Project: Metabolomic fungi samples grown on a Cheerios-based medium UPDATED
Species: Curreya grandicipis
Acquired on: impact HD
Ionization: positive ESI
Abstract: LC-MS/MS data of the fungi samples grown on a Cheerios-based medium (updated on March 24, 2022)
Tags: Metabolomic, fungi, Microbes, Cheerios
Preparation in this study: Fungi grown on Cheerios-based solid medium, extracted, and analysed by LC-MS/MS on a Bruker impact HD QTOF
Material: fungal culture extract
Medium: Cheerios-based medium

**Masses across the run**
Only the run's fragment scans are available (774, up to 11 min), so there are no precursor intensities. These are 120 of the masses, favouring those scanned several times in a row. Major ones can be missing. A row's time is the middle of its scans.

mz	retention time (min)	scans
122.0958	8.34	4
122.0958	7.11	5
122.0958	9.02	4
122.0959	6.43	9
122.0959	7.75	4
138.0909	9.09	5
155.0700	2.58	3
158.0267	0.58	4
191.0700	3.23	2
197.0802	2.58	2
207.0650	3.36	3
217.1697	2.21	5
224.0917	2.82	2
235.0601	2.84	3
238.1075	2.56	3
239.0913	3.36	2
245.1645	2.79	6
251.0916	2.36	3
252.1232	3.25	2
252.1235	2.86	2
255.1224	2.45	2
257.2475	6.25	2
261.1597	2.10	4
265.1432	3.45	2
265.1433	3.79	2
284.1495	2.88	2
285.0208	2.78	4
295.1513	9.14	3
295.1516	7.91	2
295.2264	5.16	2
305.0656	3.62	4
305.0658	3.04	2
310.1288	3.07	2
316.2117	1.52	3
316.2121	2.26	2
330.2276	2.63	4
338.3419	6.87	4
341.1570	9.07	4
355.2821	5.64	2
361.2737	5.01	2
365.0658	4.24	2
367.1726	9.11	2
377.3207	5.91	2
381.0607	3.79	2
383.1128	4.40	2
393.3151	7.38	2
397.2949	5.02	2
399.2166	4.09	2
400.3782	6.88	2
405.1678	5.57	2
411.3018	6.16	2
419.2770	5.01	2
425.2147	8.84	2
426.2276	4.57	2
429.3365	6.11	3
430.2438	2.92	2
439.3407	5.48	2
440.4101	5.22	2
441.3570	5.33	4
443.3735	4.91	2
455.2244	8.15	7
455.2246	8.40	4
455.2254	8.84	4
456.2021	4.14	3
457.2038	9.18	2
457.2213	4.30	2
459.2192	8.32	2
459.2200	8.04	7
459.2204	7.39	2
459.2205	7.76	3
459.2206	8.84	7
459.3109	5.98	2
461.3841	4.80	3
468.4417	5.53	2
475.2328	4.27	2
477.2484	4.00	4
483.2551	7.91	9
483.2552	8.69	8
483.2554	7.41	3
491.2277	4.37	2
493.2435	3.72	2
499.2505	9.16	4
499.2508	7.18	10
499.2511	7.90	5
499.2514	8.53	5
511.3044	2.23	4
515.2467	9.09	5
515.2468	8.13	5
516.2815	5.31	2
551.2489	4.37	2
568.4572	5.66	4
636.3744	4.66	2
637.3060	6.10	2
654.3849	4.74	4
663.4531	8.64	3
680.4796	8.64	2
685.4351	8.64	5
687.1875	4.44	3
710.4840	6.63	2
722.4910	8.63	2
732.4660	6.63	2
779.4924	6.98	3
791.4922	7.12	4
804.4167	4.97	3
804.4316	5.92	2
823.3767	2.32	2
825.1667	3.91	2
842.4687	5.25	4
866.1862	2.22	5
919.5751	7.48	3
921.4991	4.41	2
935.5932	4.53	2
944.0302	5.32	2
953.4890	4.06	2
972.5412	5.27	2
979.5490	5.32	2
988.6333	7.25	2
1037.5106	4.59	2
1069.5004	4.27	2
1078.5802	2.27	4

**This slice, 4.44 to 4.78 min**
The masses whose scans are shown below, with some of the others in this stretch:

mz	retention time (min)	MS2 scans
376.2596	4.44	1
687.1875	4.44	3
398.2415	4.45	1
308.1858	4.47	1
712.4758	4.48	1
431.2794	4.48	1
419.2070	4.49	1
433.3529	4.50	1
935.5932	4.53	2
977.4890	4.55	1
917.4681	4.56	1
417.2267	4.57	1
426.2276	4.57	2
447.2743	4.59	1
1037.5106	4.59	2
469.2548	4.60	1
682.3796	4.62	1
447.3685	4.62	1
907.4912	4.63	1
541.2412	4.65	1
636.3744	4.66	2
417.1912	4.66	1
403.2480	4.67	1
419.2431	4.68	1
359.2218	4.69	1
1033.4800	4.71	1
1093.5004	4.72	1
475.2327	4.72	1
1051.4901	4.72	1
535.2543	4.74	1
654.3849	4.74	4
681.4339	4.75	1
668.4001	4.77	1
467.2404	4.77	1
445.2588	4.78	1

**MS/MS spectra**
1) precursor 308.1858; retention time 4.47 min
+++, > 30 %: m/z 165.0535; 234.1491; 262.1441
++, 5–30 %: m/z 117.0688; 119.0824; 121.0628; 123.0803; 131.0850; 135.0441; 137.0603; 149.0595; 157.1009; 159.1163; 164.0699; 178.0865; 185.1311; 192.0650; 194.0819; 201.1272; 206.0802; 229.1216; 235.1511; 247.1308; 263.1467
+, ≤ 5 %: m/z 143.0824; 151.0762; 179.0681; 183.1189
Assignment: Precursor loses C2H6O to 262.1441. Assigned product ions: 206.0802 C11H12NO3+, 178.0865 C10H12NO2+, 165.0535 C9H9O3+, 164.0699 C9H10NO2+, 157.1009 C12H13+, 149.0595 C9H9O2+. C17H26NO4+; most likely C17H25NO4 as [M+H]+. No structure assigned.

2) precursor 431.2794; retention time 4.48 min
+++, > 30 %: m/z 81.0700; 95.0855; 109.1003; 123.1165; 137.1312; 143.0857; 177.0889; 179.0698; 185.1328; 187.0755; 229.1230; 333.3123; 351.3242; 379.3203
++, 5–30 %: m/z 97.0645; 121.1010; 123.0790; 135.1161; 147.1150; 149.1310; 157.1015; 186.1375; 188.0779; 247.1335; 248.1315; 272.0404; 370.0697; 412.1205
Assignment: Ion formula probably C26H39O5+. Estimated probability 0.83.

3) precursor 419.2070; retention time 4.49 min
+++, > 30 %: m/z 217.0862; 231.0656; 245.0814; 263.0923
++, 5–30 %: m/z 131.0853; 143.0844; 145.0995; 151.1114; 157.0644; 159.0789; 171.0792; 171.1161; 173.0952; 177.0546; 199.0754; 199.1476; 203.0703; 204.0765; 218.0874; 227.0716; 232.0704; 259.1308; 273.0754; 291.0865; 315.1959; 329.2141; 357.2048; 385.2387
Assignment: Ion formula probably C23H31O7+. This scan alone may not settle the call. Estimated probability 0.74.
Possible structures for C23H30O7 [M+H]+ (probability): Sequoiamonascin B, CCCCCCCC(O)C1C(=O)OC2(C)C(=O)C3=C(CC12)CC1(C=CC(=O)O1)OC3 (0.12); Sequoiamonascin C, CCCCCCCC(O)C1C(=O)OC2(C)C(=O)C3=C(C=C(C=CC(=O)O)OC3)CC12 (0.07); none of these (0.81)

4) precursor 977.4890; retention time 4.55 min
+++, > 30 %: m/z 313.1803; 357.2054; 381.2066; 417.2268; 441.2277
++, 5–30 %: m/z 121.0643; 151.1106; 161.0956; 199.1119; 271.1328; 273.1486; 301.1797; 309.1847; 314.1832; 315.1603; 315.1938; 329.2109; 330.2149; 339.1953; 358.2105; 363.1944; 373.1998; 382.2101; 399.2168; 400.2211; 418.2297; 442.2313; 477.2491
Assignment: Ion formula probably C54H73O16+. Estimated probability 0.59.

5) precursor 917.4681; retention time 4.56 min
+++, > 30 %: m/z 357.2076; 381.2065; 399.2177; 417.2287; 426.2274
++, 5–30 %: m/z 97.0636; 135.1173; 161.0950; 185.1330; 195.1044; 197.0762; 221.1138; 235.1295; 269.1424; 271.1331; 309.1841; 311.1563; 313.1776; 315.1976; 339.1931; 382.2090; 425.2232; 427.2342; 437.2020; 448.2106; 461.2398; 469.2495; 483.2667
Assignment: Ion formula probably C52H69O14+. This ion alone may not settle the call.

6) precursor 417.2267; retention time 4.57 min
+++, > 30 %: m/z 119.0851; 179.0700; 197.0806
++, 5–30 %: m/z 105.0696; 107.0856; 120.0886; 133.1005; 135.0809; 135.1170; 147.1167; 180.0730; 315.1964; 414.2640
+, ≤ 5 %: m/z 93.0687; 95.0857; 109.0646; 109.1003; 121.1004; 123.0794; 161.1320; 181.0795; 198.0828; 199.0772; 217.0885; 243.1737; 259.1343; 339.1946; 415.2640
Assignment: Composition C24H33O6+; not identified further. Estimated probability 0.99.

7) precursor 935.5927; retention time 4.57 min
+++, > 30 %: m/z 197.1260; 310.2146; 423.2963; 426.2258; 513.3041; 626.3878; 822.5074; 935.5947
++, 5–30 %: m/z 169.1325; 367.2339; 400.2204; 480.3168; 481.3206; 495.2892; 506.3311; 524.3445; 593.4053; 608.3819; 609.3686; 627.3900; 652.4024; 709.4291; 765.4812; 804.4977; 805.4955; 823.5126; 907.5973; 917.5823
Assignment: Precursor loses H2O to 917.5823, CO to 907.5973.

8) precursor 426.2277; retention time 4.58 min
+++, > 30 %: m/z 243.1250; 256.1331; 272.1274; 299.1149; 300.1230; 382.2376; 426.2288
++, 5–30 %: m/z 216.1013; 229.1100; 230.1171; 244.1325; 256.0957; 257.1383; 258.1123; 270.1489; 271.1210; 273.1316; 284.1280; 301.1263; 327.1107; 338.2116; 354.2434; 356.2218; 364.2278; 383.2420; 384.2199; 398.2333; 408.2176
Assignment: Precursor loses CO2 to 382.2376. Ranked ion formulas (unconfirmed): C20H37NNaO5S+, score 0.14.

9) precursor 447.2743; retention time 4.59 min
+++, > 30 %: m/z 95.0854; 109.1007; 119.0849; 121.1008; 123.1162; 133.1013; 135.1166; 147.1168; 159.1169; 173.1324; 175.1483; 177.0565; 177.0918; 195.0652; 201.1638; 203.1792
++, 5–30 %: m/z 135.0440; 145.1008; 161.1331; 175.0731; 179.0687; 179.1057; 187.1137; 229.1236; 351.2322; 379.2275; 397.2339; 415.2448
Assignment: Ion formula probably C26H39O6+. Estimated probability 0.89.

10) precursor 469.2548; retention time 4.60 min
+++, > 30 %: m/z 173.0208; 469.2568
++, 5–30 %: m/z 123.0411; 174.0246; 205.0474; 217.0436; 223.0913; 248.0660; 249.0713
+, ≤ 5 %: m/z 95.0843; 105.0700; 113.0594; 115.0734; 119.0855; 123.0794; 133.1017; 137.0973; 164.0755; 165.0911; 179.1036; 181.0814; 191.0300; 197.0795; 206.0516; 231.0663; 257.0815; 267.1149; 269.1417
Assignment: Ion formula probably C26H38NaO6+. This scan alone may not settle the call. Estimated probability 0.66.

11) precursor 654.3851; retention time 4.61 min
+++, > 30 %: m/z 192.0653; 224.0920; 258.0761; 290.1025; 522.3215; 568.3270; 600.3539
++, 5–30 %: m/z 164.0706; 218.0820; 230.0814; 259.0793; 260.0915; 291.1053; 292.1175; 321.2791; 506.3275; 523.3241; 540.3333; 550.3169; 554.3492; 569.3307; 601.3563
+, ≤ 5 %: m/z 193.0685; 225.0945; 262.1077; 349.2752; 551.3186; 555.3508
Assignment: Not annotated.

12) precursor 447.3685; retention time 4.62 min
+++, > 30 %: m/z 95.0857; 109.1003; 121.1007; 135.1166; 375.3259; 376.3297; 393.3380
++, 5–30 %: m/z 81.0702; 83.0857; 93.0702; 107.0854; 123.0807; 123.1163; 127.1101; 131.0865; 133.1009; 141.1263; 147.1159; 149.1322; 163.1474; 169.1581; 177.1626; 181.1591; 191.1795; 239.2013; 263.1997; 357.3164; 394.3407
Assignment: Fragment formulas: 375.3259 C25H43O2+, 121.1007 C9H13+, 95.0857 C7H11+. C25H51O6+; most likely C25H50O6 as [M+H]+. No structure assigned. Estimated probability 0.83.

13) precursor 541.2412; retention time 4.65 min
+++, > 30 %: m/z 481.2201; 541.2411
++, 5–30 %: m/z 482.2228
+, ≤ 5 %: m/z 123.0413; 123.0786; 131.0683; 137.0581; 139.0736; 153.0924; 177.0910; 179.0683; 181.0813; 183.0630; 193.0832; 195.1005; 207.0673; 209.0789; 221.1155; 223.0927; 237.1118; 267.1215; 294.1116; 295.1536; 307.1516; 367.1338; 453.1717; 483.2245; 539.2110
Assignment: Precursor loses C2H4O2 to 481.2201. Ion formula probably C28H38NaO9+. Estimated probability 0.77.
Possible structures for C28H38O9 [M+Na]+ (probability): C=C1C(=O)C23C(OC(C)=O)CC4C(C)(C)CCC(OC(C)=O)C4(C)C2CC(OC(C)=O)C1C3OC(C)=O (0.21); Albopilosin A, derivative of, C=C1C(=O)C23C(OC(C)=O)CC4C(C)(COC(C)=O)CCCC4(C)C2CC(OC(C)=O)C1C3OC(C)=O (0.16); none of these (0.63)

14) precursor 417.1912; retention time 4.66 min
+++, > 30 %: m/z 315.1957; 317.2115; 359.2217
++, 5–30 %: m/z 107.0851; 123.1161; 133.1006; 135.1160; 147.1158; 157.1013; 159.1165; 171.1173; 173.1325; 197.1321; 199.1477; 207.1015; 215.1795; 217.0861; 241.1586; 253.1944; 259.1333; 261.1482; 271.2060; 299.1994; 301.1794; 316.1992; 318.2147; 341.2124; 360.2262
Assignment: Ion formula probably C23H29O7+.

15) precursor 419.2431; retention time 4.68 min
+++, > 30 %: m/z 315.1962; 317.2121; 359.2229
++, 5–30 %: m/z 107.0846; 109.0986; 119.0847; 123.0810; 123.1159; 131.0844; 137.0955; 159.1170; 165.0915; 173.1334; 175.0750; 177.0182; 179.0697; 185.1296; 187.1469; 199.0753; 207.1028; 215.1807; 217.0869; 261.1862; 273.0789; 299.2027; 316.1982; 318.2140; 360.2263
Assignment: C24H35O6+; most likely C24H34O6 as [M+H]+. No structure assigned.

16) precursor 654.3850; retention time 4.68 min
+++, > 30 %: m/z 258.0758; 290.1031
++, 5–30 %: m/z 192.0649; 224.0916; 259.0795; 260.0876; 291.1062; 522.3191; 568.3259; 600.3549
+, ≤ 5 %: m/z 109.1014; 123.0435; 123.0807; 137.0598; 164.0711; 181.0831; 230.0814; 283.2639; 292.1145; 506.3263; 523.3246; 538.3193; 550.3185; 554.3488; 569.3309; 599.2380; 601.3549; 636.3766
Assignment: Not annotated.

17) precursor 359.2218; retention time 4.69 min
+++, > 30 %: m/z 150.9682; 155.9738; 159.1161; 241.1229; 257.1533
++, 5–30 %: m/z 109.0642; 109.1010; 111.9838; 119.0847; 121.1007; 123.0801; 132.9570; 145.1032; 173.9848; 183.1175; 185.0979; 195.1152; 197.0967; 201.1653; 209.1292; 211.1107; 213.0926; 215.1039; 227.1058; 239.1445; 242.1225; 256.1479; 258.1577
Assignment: Composition C22H31O4+; not identified further.

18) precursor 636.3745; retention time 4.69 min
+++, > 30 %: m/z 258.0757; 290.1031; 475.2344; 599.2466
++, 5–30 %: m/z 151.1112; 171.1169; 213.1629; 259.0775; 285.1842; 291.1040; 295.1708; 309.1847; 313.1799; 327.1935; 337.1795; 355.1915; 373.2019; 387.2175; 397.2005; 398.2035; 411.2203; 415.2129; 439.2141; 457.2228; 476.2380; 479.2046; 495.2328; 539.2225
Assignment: Fragments with one fitting formula: 171.1169 C13H15+, 151.1112 C10H15O+.

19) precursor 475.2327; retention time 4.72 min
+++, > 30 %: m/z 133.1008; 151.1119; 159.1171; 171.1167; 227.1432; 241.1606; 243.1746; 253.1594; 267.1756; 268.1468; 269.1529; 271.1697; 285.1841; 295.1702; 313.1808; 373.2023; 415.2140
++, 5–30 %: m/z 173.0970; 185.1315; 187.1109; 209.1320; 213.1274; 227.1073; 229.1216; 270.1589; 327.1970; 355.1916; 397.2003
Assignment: Fragments with one fitting formula: 171.1167 C13H15+, 133.1008 C10H13+.

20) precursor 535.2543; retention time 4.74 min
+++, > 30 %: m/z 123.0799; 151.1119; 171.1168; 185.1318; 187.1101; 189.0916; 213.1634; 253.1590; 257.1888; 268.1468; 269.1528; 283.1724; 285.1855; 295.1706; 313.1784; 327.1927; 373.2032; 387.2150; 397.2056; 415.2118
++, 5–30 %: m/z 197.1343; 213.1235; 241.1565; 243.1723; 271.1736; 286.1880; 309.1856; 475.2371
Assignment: Ion formula probably C28H39O10+. This scan alone may not settle the call.

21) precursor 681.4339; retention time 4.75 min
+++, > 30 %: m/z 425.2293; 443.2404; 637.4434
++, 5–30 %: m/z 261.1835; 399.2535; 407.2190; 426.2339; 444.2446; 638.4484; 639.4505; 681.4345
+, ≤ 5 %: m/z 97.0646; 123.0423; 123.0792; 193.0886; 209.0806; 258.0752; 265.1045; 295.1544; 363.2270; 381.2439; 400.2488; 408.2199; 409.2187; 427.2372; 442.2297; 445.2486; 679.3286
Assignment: Precursor loses CO2 to 637.4434. Ion formula probably C39H62NaO8+. Estimated probability 0.59.

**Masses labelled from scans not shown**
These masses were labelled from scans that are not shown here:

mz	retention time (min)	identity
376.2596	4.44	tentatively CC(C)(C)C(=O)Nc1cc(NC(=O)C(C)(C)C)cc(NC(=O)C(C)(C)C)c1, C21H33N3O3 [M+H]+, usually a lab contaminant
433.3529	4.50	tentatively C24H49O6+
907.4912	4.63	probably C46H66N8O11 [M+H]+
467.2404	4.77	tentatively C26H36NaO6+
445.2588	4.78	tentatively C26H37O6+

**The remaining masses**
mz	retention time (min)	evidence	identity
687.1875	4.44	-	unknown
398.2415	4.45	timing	probably [M+Na]+ of the molecule that gives 376.2596 (C21H33N3O3), usually a lab contaminant
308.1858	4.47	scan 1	probably C17H25NO4 [M+H]+
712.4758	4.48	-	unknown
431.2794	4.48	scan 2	tentatively C26H39O5+
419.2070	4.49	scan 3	tentatively C23H31O7+
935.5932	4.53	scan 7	unknown
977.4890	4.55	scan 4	tentatively C54H73O16+
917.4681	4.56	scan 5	tentatively C52H69O14+
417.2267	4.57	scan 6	C24H33O6+
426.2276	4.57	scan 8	unknown
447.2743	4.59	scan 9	tentatively C26H39O6+
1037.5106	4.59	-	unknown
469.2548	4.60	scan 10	tentatively C26H38NaO6+
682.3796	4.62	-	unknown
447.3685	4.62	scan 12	probably C25H50O6 [M+H]+
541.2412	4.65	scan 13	tentatively C28H38NaO9+
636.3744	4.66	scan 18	unknown
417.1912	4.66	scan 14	tentatively C23H29O7+
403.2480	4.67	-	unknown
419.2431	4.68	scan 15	probably C24H34O6 [M+H]+
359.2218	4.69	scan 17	probably C22H31O4+
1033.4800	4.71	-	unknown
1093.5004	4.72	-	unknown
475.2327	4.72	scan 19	unknown
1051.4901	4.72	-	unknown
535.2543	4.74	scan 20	tentatively C28H39O10+
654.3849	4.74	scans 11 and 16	unknown
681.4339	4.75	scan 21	tentatively C39H62NaO8+
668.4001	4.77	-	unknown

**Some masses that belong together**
- At 4.44 min, 2 masses probably come from one molecule, tentatively CC(C)(C)C(=O)Nc1cc(NC(=O)C(C)(C)C)cc(NC(=O)C(C)(C)C)c1 (C21H33N3O3), usually a lab contaminant: 376.2596 [M+H]+ and 398.2415 [M+Na]+.